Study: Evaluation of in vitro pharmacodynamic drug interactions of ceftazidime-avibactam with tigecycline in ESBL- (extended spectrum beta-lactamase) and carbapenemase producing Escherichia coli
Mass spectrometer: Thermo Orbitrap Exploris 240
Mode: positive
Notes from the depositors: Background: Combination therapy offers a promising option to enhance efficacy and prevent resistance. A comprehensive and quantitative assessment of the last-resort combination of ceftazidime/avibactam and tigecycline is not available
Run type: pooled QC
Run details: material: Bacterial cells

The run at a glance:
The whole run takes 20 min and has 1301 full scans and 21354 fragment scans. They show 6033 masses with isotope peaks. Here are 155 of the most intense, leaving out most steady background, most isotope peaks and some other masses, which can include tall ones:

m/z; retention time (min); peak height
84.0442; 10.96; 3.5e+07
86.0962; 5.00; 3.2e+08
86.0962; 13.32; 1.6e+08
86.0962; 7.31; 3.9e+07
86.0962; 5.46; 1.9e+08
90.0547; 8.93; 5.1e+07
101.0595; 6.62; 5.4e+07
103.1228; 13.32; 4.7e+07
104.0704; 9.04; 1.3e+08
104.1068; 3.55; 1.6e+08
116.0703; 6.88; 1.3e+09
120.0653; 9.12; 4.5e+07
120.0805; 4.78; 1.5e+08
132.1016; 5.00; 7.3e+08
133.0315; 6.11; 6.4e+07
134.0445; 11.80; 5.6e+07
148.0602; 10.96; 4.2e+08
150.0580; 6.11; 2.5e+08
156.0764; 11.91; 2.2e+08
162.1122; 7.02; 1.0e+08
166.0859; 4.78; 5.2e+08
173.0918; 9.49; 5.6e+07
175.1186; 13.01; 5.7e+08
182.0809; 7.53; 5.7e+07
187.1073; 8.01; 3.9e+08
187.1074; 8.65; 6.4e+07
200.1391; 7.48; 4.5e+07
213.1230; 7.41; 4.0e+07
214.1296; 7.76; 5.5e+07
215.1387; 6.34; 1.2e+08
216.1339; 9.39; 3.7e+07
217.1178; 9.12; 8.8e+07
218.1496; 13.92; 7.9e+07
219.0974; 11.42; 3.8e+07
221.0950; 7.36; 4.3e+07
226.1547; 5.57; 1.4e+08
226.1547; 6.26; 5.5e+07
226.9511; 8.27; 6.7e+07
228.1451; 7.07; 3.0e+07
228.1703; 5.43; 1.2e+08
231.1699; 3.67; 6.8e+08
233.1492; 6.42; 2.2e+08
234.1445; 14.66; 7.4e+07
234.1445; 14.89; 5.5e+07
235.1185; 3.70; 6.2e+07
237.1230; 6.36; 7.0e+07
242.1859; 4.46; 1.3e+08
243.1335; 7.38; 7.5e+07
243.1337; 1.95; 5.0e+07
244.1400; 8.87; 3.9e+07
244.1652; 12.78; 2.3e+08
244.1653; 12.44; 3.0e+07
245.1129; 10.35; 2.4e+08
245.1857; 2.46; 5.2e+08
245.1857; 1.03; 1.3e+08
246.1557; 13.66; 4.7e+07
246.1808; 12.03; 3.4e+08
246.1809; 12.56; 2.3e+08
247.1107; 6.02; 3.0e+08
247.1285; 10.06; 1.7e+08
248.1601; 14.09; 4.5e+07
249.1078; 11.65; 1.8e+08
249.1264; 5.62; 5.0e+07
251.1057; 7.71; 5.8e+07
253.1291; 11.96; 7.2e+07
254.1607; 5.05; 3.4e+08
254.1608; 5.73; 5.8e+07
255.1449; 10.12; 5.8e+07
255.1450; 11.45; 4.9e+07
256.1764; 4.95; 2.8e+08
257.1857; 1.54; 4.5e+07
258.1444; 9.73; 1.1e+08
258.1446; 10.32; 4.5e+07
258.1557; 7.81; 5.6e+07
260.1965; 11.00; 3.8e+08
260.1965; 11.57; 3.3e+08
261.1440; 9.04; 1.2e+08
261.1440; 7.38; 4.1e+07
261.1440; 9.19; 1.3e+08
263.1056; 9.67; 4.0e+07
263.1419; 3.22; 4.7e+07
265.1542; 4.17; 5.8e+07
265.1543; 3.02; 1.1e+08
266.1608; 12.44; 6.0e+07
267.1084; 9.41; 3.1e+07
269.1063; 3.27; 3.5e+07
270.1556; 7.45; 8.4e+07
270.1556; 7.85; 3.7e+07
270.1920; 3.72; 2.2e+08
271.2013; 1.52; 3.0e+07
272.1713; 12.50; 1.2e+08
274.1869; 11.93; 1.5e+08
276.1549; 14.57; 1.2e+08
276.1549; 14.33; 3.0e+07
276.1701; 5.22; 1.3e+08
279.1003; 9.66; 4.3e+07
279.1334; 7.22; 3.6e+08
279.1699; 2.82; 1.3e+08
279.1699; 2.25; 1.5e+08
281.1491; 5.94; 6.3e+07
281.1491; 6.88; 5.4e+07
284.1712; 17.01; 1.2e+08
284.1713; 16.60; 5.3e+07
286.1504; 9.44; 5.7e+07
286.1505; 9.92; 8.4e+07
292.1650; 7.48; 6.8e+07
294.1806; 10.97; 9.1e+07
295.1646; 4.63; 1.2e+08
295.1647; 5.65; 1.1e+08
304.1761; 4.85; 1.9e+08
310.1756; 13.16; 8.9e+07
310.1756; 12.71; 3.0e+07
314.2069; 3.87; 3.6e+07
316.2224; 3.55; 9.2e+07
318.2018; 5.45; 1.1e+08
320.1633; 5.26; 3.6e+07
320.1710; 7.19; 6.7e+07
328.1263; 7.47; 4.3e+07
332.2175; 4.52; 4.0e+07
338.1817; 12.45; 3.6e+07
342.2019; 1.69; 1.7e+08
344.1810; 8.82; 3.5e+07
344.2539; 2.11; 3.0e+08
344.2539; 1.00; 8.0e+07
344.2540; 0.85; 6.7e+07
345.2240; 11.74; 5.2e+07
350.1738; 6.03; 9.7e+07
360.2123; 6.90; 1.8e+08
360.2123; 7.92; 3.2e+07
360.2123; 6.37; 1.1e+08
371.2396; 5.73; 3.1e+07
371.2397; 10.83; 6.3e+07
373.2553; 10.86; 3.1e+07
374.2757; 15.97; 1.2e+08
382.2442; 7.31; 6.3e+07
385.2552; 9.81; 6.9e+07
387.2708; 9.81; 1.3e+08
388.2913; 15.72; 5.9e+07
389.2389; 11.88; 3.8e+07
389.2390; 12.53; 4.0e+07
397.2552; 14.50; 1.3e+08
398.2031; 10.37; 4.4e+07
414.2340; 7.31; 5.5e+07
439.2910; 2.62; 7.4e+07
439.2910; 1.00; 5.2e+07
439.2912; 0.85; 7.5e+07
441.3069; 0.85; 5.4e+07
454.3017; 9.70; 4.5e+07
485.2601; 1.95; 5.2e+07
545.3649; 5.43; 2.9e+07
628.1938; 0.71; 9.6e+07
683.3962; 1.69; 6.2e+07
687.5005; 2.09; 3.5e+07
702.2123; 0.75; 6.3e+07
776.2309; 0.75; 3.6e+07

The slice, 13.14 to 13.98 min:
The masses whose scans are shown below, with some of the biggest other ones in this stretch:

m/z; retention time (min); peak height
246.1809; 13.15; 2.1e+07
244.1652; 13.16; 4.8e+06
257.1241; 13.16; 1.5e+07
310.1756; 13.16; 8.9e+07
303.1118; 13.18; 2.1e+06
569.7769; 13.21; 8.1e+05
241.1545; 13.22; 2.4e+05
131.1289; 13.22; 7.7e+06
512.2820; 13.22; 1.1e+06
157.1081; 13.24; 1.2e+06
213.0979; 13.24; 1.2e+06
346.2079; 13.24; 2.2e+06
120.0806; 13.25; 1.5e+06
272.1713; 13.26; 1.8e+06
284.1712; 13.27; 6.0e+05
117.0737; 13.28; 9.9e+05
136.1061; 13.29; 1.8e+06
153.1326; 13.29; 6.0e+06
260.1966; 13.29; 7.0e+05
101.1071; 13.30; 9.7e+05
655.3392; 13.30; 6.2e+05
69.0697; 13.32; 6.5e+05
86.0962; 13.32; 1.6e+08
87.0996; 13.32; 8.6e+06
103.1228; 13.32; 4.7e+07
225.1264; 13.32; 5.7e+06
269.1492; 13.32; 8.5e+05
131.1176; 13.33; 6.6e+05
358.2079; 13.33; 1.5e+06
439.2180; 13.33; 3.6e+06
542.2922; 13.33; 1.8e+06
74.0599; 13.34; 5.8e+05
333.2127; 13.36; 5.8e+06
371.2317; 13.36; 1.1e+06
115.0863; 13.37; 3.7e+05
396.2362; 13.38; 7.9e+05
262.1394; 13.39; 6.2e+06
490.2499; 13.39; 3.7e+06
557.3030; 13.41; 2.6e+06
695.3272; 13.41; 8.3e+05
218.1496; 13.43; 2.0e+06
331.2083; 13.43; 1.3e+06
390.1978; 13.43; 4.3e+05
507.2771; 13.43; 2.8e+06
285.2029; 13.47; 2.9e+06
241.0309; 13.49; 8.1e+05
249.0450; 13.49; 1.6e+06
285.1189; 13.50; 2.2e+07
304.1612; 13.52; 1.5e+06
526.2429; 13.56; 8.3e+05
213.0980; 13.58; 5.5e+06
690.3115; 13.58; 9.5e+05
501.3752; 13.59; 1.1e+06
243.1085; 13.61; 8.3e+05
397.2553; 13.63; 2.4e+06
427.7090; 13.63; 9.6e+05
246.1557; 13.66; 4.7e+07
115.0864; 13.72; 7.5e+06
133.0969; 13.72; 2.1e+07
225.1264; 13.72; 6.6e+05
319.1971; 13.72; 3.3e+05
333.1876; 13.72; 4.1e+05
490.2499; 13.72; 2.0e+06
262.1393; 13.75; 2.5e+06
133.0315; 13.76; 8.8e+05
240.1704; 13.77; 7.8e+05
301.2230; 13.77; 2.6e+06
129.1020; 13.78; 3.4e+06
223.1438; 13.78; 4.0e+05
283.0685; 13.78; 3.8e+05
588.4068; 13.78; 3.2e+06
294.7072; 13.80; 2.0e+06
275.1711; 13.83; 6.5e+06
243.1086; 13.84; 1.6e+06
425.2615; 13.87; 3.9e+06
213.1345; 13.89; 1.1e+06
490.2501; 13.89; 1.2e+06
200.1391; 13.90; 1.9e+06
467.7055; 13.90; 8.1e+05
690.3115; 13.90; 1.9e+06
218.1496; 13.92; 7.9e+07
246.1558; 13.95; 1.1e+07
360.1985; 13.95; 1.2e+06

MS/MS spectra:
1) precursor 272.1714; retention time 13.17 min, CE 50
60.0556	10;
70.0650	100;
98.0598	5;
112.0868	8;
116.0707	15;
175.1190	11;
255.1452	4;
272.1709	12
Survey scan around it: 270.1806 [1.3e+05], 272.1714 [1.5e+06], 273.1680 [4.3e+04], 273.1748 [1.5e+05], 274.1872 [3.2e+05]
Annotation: Ion C11H22N5O3+, likely [M+H]+ of C11H21N5O3; structure open. Estimated probability 0.99. Class: Carboxylic acids and derivatives.
Peak formulas, by exact mass: m/z 70.0650 C4H8N+; m/z 98.0598 C5H8NO+ loss of C6H14N4O2; m/z 112.0868 C5H10N3+ loss of C6H12N2O3; m/z 116.0707 C5H10NO2+ loss of C6H12N4O; m/z 175.1190 C6H15N4O2+ loss of C5H7NO; m/z 255.1452 C11H19N4O3+ loss of NH3; m/z 272.1709 precursor
Possible structures for C11H21N5O3 [M+H]+ (probability): 0.40 NC(N)=NCCCC(N)C(=O)N1CCCC1C(=O)O; 0.07 Prolylarginine, N=C(N)NCCCC(NC(=O)C1CCCN1)C(=O)O; 0.53 not listed

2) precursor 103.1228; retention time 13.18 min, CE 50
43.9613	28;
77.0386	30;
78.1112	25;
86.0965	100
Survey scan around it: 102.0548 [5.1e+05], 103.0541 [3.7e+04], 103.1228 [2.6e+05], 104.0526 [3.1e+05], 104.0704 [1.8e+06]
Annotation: Composition C5H15N2+; not identified further. Estimated probability 1.00. Class: Organonitrogen compounds. Possibly formed in the source.
Peak formulas, by exact mass: m/z 86.0965 C5H12N+ loss of NH3

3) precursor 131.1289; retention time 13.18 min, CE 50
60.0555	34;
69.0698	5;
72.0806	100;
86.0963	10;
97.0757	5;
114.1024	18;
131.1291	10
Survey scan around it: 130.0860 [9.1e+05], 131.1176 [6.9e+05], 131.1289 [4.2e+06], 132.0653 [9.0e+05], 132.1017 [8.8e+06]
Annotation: C5H14N4, seen as [M+H]+; assigned to Agmatine, N=C(N)NCCCCN. Estimated probability 0.94. Class: Organonitrogen compounds.
Peak formulas, by exact mass: m/z 72.0806 C4H10N+ loss of CH5N3; m/z 114.1024 C5H12N3+ loss of NH3; m/z 131.1291 precursor
Possible structures for C5H14N4 [M+H]+ (probability): 0.94 Agmatine, N=C(N)NCCCCN; 0.06 not listed

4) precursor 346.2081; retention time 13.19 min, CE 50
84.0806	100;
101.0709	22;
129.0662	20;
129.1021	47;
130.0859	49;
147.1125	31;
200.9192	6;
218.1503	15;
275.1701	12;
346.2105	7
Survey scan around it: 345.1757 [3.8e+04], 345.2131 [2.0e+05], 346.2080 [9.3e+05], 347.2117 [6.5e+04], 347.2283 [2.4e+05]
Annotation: Ion C14H28N5O5+, likely [M+H]+ of C14H27N5O5; structure open. Estimated probability 0.99. Class: Polypeptides.
Peak formulas, by exact mass: m/z 84.0806 C5H10N+; m/z 101.0709 C4H9N2O+; m/z 129.0662 C5H9N2O2+; m/z 129.1021 C6H13N2O+; m/z 130.0859 C6H12NO2+; m/z 147.1125 C6H15N2O2+ loss of C8H13N3O3; m/z 218.1503 C9H20N3O3+ loss of C5H8N2O2; m/z 275.1701 C11H23N4O4+ loss of C3H5NO; m/z 346.2105 precursor
Possible structures for C14H27N5O5 [M+H]+ (probability): 0.18 CC(N)C(=O)NCC(=O)NC(C)C(=O)NC(CCCCN)C(=O)O (in silico); 0.82 not listed

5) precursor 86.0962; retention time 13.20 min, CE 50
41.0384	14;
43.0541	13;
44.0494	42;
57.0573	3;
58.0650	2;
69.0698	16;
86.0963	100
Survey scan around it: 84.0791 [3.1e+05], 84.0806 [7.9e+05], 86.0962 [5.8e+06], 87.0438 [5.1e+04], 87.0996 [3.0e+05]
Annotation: Composition C5H12N+; not identified further. Estimated probability 1.00.
Peak formulas, by exact mass: m/z 41.0384 C3H5+ loss of C2H7N; m/z 43.0541 C3H7+ loss of C2H5N; m/z 44.0494 C2H6N+ loss of C3H6; m/z 58.0650 C3H8N+ loss of C2H4; m/z 69.0698 C5H9+ loss of NH3; m/z 86.0963 precursor

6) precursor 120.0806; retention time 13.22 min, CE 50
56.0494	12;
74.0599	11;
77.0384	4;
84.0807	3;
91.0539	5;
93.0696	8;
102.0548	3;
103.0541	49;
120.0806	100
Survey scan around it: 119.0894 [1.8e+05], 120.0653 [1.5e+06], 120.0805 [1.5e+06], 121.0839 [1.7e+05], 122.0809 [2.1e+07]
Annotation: Composition C8H10N+; not identified further. Possibly formed in the source. Estimated probability 1.00.
Peak formulas, by exact mass: m/z 56.0494 C3H6N+ loss of C5H4; m/z 77.0384 C6H5+ loss of C2H5N; m/z 91.0539 C7H7+ loss of CH3N; m/z 93.0696 C7H9+ loss of HCN; m/z 103.0541 C8H7+ loss of NH3; m/z 120.0806 precursor

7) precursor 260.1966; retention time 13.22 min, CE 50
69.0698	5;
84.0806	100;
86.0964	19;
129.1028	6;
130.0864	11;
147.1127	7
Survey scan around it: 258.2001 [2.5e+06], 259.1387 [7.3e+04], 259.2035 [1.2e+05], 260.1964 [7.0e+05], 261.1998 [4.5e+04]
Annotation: Neutral formula C12H25N3O3 ([M+H]+); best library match H-Lys-Leu-OH, SMILES CC(C)CC(NC(=O)C(N)CCCCN)C(=O)O. Ambiguous: Lysyl-Isoleucine (CCC(C)C(NC(=O)C(N)CCCCN)C(=O)O) fits too.
Peak formulas, by exact mass: m/z 84.0806 C5H10N+ loss of C7H16N2O3; m/z 86.0964 C5H12N+ loss of C7H14N2O3; m/z 129.1028 C6H13N2O+ loss of C6H13NO2; m/z 130.0864 C6H12NO2+ loss of C6H14N2O; m/z 147.1127 C6H15N2O2+ loss of C6H11NO

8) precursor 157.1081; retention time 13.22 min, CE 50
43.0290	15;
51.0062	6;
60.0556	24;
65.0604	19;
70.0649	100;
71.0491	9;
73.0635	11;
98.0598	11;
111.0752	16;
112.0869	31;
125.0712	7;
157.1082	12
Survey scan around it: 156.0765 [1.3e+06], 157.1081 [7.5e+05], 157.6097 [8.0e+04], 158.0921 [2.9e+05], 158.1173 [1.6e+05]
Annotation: Composition C6H13N4O+; not identified further. Estimated probability 1.00.
Peak formulas, by exact mass: m/z 70.0649 C4H8N+ loss of C2H5N3O; m/z 71.0491 C4H7O+ loss of C2H6N4; m/z 98.0598 C5H8NO+ loss of CH5N3; m/z 112.0869 C5H10N3+ loss of CH3NO; m/z 157.1082 precursor

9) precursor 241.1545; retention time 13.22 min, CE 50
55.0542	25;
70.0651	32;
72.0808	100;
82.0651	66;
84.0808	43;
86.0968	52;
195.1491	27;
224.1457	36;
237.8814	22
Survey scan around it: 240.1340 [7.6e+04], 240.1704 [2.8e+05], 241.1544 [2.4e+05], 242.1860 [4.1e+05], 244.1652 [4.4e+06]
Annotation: Ion C12H21N2O3+, likely [M+H]+ of C12H20N2O3; structure open. Estimated probability 0.93. Class: Carboxylic acids and derivatives.
Peak formulas, by exact mass: m/z 55.0542 C4H7+ loss of C8H14N2O3; m/z 70.0651 C4H8N+ loss of C8H13NO3; m/z 72.0808 C4H10N+ loss of C8H11NO3; m/z 82.0651 C5H8N+ loss of C7H13NO3; m/z 84.0808 C5H10N+ loss of C7H11NO3; m/z 86.0968 C5H12N+ loss of C7H9NO3; m/z 195.1491 C11H19N2O+ loss of CH2O2

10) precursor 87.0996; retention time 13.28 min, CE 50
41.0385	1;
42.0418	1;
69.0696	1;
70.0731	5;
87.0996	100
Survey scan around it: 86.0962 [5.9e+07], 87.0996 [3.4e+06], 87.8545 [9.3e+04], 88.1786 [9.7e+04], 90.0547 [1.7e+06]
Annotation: Composition C5H12N+; not identified further. What was isolated is the M+1 isotope of that ion.

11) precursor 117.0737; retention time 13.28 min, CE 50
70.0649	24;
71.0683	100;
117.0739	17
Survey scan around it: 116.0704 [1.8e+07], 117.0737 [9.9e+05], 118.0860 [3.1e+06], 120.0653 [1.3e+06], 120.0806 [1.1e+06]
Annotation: Composition C5H10NO2+; not identified further. What was isolated is the M+1 isotope of that ion.

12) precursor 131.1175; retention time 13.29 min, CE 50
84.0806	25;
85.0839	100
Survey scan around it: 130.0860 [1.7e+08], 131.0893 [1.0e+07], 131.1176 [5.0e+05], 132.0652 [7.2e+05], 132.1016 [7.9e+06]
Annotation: Ion C6H15N2O+, likely [M+H]+ of C6H14N2O; structure open. Much of the strong signal is not assigned to this ion. The spectrum may be mixed.

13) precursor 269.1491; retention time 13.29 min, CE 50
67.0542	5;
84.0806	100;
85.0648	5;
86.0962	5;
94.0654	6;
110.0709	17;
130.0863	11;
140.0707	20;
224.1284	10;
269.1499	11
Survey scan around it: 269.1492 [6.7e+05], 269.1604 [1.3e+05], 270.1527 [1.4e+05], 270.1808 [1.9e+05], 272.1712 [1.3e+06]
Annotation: Tentative composition C13H21N2O4+. Estimated probability 0.79. Class: Carboxylic acids and derivatives.
Peak formulas, by exact mass: m/z 67.0542 C5H7+; m/z 84.0806 C5H10N+ loss of C8H11NO4; m/z 85.0648 C5H9O+ loss of C8H12N2O3; m/z 86.0962 C5H12N+ loss of C8H9NO4; m/z 94.0654 C6H8N+ loss of C7H13NO4; m/z 130.0863 C6H12NO2+ loss of C7H9NO2; m/z 140.0707 C7H10NO2+ loss of C6H11NO2; m/z 224.1284 C12H18NO3+ loss of CH3NO; m/z 269.1499 precursor

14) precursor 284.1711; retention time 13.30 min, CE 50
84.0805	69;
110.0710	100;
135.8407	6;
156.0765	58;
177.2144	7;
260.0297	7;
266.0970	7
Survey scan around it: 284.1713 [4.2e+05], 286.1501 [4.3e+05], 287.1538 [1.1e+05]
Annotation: [M+H]+ of C12H21N5O3; probably lysylhistidine, NCCCCC(N)C(=O)NC(Cc1cnc[nH]1)C(=O)O or a near isomer. Estimated probability 0.71. Class: Carboxylic acids and derivatives.
Peak formulas, by exact mass: m/z 84.0805 C5H10N+; m/z 110.0710 C5H8N3+ loss of C7H14N2O3; m/z 156.0765 C6H10N3O2+ loss of C6H12N2O

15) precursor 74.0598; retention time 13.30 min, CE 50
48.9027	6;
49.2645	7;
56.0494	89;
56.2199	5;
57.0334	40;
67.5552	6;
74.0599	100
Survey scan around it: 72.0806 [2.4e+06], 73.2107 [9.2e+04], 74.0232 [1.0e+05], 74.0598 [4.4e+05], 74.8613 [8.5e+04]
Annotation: Ion C3H8NO+, likely [M+H]+ of C3H7NO; structure open. Estimated probability 0.92.
Peak formulas, by exact mass: m/z 56.0494 C3H6N+ loss of H2O; m/z 57.0334 C3H5O+ loss of NH3; m/z 74.0599 precursor
Possible structures for C3H7NO [M+H]+ (probability): 0.15 Aminoacetone, CC(=O)CN; 0.09 Propanamide, CCC(N)=O; 0.08 2-aminoprop-2-en-1-ol, C=C(N)CO; 0.68 not listed

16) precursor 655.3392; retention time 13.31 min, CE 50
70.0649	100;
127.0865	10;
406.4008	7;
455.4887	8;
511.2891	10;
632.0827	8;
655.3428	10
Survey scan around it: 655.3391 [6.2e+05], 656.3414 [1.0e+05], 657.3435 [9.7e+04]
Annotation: Low-mass fragments fit 127.0865 C6H11N2O+, 70.0649 C4H8N+.

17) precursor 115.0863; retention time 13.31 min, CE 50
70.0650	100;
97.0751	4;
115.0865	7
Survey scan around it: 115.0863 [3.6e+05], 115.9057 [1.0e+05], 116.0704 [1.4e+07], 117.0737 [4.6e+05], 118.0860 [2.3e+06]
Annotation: Composition C5H11N2O+; not identified further. Estimated probability 1.00. Class: Carboxylic acids and derivatives.
Peak formulas, by exact mass: m/z 70.0650 C4H8N+ loss of CH3NO; m/z 97.0751 C5H9N2+ loss of H2O; m/z 115.0865 precursor
Possible structures (probability): 0.27 3-aminopiperidin-2-one, NC1CCCNC1=O as [M+H]+; 0.27 Ornithine, NCCCC(N)C(=O)O as [M+H-H2O]+; 0.07 prolinamide, NC(=O)C1CCCN1 as [M+H]+; 0.39 not listed

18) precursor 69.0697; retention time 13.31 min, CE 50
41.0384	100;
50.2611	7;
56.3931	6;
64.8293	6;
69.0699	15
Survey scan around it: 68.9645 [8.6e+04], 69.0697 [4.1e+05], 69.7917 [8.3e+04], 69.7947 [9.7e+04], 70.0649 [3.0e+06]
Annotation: Composition C5H9+; not identified further. This scan alone may not settle the call. Estimated probability 0.93.
Peak formulas, by exact mass: m/z 41.0384 C3H5+ loss of C2H4; m/z 69.0699 precursor

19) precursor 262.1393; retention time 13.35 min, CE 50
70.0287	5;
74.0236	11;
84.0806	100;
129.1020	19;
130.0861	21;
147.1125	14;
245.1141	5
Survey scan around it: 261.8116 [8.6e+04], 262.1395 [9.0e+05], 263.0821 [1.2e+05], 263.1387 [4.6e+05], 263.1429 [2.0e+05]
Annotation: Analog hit: Lysyl-serine | NCCCCC(N)C(=O)NC(CO)C(=O)O | [M+H]+ | delta +27.9949 | +CO. Formula C10H19N3O5, [M+H]+. The link is tentative.
Peak formulas, by exact mass: m/z 84.0806 C5H10N+ loss of C5H10N2O5; m/z 129.1020 C6H13N2O+ loss of C4H7NO4; m/z 130.0861 C6H12NO2+ loss of C4H8N2O3; m/z 147.1125 C6H15N2O2+ loss of C4H5NO3

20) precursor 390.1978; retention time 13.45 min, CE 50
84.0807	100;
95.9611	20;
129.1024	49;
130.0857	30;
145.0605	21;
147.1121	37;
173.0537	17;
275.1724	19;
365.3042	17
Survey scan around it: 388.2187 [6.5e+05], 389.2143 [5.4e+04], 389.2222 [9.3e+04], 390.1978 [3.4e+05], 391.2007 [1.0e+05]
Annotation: Ion C15H28N5O7+, likely [M+H]+ of C15H27N5O7; structure open. Estimated probability 0.98. Class: Polypeptides.
Peak formulas, by exact mass: m/z 84.0807 C5H10N+; m/z 129.1024 C6H13N2O+; m/z 130.0857 C6H12NO2+; m/z 145.0605 C5H9N2O3+; m/z 147.1121 C6H15N2O2+

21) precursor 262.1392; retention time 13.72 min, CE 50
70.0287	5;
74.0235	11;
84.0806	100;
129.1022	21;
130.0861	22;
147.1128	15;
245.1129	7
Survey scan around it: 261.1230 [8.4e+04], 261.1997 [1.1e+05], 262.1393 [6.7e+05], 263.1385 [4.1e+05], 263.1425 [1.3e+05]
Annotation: Composition C10H20N3O5+; not identified further. Possibly formed in the source. Estimated probability 1.00.
Peak formulas, by exact mass: m/z 70.0287 C3H4NO+ loss of C7H16N2O4; m/z 74.0235 C2H4NO2+ loss of C8H16N2O3; m/z 84.0806 C5H10N+ loss of C5H10N2O5; m/z 129.1022 C6H13N2O+ loss of C4H7NO4; m/z 130.0861 C6H12NO2+ loss of C4H8N2O3; m/z 147.1128 C6H15N2O2+ loss of C4H5NO3; m/z 245.1129 C10H17N2O5+ loss of NH3

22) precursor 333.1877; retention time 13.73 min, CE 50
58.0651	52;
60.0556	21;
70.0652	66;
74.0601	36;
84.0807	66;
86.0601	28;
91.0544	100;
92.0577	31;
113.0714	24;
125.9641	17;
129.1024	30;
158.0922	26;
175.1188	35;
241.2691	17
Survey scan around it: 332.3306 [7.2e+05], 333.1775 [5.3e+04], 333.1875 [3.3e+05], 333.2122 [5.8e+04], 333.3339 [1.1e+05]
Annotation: Ion C12H25N6O5+, likely [M+H]+ of C12H24N6O5; structure open. Estimated probability 0.86. Class: Polypeptides.
Peak formulas, by exact mass: m/z 58.0651 C3H8N+; m/z 70.0652 C4H8N+; m/z 74.0601 C3H8NO+; m/z 84.0807 C5H10N+; m/z 86.0601 C4H8NO+; m/z 91.0544 C7H7+; m/z 113.0714 C5H9N2O+; m/z 129.1024 C6H13N2O+; m/z 158.0922 C6H12N3O2+ loss of C6H13N3O3; m/z 175.1188 C6H15N4O2+ loss of C6H10N2O3

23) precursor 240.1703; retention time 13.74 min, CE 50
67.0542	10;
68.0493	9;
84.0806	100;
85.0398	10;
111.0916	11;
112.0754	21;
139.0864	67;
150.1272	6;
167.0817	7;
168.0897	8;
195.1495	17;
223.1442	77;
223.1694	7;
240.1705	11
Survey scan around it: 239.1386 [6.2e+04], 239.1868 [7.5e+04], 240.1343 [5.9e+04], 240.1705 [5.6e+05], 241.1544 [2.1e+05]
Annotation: Composition C12H22N3O2+; not identified further. Estimated probability 0.94.
Peak formulas, by exact mass: m/z 67.0542 C5H7+ loss of C7H15N3O2; m/z 68.0493 C4H6N+ loss of C8H16N2O2; m/z 84.0806 C5H10N+ loss of C7H12N2O2; m/z 85.0398 C3H5N2O+ loss of C9H17NO; m/z 111.0916 C6H11N2+ loss of C6H11NO2; m/z 112.0754 C6H10NO+ loss of C6H12N2O; m/z 139.0864 C7H11N2O+ loss of C5H11NO; m/z 150.1272 C10H16N+ loss of C2H6N2O2; m/z 167.0817 C8H11N2O2+ loss of C4H11N; m/z 195.1495 C11H19N2O+ loss of CH3NO; m/z 223.1442 C12H19N2O2+ loss of NH3; m/z 240.1705 precursor

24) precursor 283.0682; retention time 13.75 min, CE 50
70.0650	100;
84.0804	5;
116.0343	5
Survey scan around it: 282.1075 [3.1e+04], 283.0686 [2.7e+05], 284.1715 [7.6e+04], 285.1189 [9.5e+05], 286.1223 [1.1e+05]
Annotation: Tentative composition C10H16KN2O5+. This ion alone may not settle the call. Estimated probability 0.78.
Peak formulas, by exact mass: m/z 70.0650 C4H8N+; m/z 84.0804 C5H10N+ loss of C5H6KNO5; m/z 116.0343 C4H6NO3+ loss of C6H10KNO2

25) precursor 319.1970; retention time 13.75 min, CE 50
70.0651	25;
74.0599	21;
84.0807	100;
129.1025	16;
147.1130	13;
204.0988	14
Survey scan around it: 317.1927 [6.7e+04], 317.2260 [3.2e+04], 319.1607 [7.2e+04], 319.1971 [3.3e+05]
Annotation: Ion C13H27N4O5+, likely [M+H]+ of C13H26N4O5; structure open. Estimated probability 0.98.
Peak formulas, by exact mass: m/z 70.0651 C4H8N+; m/z 74.0599 C3H8NO+; m/z 84.0807 C5H10N+; m/z 129.1025 C6H13N2O+ loss of C7H14N2O4; m/z 147.1130 C6H15N2O2+ loss of C7H12N2O3

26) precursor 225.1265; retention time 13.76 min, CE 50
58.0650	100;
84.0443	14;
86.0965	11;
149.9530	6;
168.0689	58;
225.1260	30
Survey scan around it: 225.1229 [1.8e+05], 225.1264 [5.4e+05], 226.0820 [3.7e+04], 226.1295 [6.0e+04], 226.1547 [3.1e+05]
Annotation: Composition C8H21N2O3S+; not identified further. Estimated probability 1.00. Class: Organic sulfonic acids and derivatives.
Peak formulas, by exact mass: m/z 58.0650 C3H8N+ loss of C5H13NO3S; m/z 84.0443 C4H6NO+; m/z 86.0965 C5H12N+ loss of C3H9NO3S; m/z 168.0689 C5H14NO3S+ loss of C3H7N; m/z 225.1260 precursor

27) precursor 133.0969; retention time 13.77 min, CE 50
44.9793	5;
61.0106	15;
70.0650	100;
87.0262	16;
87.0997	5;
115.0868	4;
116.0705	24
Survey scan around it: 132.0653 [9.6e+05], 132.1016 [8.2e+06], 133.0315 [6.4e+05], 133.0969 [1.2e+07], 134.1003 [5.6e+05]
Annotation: Composition C5H13N2O2+; not identified further. This ion alone may not settle the call. Estimated probability 0.98.
Peak formulas, by exact mass: m/z 70.0650 C4H8N+ loss of CH5NO2; m/z 115.0868 C5H11N2O+ loss of H2O; m/z 116.0705 C5H10NO2+ loss of NH3

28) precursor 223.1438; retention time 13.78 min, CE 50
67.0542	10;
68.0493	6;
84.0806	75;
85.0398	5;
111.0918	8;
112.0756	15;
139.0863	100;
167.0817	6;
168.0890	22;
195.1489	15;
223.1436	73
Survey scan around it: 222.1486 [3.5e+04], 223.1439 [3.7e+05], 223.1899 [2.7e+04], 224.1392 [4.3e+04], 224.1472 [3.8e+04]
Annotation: Comes out with scan 23, whose fragments include this mass, so it may be a piece formed before the scan. From this scan alone: Composition C12H19N2O2+; not identified further. Estimated probability 0.97.
Peak formulas, by exact mass: m/z 67.0542 C5H7+ loss of C7H12N2O2; m/z 68.0493 C4H6N+ loss of C8H13NO2; m/z 84.0806 C5H10N+ loss of C7H9NO2; m/z 85.0398 C3H5N2O+ loss of C9H14O; m/z 111.0918 C6H11N2+ loss of C6H8O2; m/z 112.0756 C6H10NO+ loss of C6H9NO; m/z 139.0863 C7H11N2O+ loss of C5H8O; m/z 167.0817 C8H11N2O2+ loss of C4H8; m/z 168.0890 C8H12N2O2+•; m/z 195.1489 C11H19N2O+ loss of CO; m/z 223.1436 precursor

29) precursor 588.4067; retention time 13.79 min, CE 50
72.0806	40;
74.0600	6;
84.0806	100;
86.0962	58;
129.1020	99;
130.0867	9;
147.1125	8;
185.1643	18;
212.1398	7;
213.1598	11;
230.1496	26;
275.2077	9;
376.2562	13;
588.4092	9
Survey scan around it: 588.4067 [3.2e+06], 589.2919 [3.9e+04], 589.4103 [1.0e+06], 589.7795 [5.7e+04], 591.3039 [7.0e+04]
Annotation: Ion C27H54N7O7+, likely [M+H]+ of C27H53N7O7; structure open. Estimated probability 1.00. Class: Polypeptides.
Peak formulas, by exact mass: m/z 72.0806 C4H10N+; m/z 74.0600 C3H8NO+; m/z 84.0806 C5H10N+; m/z 86.0962 C5H12N+; m/z 129.1020 C6H13N2O+; m/z 130.0867 C6H12NO2+; m/z 147.1125 C6H15N2O2+; m/z 185.1643 C10H21N2O+; m/z 212.1398 C10H18N3O2+; m/z 213.1598 C11H21N2O2+; m/z 230.1496 C10H20N3O3+; m/z 275.2077 C12H27N4O3+; m/z 588.4092 precursor
Possible structures for C27H53N7O7 [M+H]+ (probability): 0.15 CCC(C)C(NC(=O)C(N)C(C)C)C(=O)NC(C(=O)NC(CCCCN)C(=O)NC(CCCCN)C(=O)O)C(C)O (in silico); 0.85 not listed

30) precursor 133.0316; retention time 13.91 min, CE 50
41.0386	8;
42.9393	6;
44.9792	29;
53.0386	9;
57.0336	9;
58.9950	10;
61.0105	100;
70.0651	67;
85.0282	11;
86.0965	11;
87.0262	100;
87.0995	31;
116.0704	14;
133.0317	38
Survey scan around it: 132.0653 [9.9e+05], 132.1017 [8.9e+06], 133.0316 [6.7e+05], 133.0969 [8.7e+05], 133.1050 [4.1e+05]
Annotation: Mass differences fit CH2O2 to 87.0262. Low-mass fragments fit 85.0282 C4H5O2+, 57.0336 C3H5O+, 53.0386 C4H5+, 41.0386 C3H5+. The spectrum may be mixed.

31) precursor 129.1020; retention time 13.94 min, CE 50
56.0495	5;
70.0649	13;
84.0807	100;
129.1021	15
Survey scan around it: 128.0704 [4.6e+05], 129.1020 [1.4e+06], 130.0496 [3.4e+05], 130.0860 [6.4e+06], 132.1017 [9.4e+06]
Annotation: Ion C6H13N2O+, likely [M+H]+ of C6H12N2O; structure open. Estimated probability 0.85. Class: Carboxylic acids and derivatives.
Peak formulas, by exact mass: m/z 56.0495 C3H6N+ loss of C3H7NO; m/z 70.0649 C4H8N+ loss of C2H5NO; m/z 84.0807 C5H10N+ loss of CH3NO; m/z 129.1021 precursor

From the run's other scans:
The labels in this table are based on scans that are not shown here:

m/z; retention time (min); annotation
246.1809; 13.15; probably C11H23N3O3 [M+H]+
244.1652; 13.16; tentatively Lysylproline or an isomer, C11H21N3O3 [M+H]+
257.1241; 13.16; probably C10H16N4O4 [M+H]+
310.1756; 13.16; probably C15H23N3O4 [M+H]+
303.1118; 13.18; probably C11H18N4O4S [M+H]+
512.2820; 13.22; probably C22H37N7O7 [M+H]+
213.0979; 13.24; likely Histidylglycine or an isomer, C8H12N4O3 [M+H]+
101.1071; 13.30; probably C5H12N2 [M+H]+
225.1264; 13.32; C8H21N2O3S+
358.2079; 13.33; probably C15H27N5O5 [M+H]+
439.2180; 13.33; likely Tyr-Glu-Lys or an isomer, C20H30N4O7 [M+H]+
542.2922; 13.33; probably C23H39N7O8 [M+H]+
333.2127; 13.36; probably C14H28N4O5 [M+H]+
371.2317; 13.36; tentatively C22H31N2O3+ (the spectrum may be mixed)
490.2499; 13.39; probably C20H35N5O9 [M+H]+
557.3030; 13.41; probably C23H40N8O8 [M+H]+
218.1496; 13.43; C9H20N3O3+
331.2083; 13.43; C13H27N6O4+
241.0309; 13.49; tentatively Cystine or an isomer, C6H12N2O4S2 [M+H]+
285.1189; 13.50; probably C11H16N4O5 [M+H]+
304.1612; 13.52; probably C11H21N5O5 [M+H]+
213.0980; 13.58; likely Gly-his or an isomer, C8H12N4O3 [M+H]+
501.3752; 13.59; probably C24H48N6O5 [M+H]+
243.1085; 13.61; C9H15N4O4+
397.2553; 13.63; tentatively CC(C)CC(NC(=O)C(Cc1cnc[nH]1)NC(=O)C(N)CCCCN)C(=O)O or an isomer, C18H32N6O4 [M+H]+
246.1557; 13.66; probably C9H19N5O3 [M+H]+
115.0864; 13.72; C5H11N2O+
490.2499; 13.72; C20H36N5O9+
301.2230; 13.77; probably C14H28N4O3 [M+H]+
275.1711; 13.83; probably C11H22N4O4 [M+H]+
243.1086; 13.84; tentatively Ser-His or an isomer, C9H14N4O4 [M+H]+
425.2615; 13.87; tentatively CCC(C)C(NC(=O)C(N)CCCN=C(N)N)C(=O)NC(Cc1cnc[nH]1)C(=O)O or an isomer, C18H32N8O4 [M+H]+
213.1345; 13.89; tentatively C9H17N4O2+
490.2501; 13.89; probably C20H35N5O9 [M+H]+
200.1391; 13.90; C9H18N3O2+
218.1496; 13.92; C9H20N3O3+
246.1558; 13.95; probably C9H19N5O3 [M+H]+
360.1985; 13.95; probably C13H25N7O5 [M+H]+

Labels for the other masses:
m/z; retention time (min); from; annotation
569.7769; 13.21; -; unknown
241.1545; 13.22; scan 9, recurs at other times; probably C12H20N2O3 [M+H]+ (perhaps background, or a peak's tail)
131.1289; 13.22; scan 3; Agmatine, C5H14N4 [M+H]+
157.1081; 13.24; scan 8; C6H13N4O+
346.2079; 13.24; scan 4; probably C14H27N5O5 [M+H]+
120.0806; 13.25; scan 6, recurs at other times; C8H10N+ (perhaps background, or a peak's tail)
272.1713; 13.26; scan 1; probably C11H21N5O3 [M+H]+
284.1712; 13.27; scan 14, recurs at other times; likely lysylhistidine or an isomer, C12H21N5O3 [M+H]+ (perhaps background, or a peak's tail)
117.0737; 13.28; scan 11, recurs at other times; perhaps an isotope peak of C5H10NO2+ (perhaps background, or a peak's tail)
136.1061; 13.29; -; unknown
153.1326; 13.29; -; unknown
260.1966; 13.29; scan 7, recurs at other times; putatively H-Lys-Leu-OH or an isomer, C12H25N3O3 [M+H]+ (perhaps background, or a peak's tail)
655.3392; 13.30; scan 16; unknown
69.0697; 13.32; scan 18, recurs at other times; probably C5H9+ (perhaps background, or a peak's tail)
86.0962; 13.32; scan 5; C5H12N+
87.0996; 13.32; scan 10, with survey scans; probably an isotope peak of 86.0962
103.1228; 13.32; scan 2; C5H15N2+
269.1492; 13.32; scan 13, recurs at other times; tentatively C13H21N2O4+ (perhaps background, or a peak's tail)
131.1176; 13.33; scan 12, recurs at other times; probably C6H14N2O [M+H]+ (the spectrum may be mixed) (perhaps background, or a peak's tail)
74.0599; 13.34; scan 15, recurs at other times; probably C3H7NO [M+H]+ (perhaps background, or a peak's tail)
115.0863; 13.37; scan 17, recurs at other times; C5H11N2O+ (perhaps background, or a peak's tail)
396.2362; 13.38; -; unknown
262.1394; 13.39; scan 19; probably C10H19N3O5 [M+H]+
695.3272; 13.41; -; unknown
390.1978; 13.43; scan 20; probably C15H27N5O7 [M+H]+
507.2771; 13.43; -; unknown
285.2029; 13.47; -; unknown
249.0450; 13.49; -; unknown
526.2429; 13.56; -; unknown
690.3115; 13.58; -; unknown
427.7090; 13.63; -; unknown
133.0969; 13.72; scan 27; probably C5H13N2O2+
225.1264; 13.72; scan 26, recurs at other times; C8H21N2O3S+ (perhaps background, or a peak's tail)
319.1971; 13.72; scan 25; probably C13H26N4O5 [M+H]+
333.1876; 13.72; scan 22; probably C12H24N6O5 [M+H]+
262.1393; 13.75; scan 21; C10H20N3O5+
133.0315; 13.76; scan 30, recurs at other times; unknown (perhaps background, or a peak's tail)
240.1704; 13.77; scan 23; C12H22N3O2+
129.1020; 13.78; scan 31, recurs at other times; probably C6H12N2O [M+H]+ (perhaps background, or a peak's tail)
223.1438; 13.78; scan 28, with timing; C12H19N2O2+, probably an in-source fragment of the molecule that gives 240.1704 (C12H22N3O2+)
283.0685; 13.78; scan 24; tentatively C10H16KN2O5+
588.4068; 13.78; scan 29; probably C27H53N7O7 [M+H]+
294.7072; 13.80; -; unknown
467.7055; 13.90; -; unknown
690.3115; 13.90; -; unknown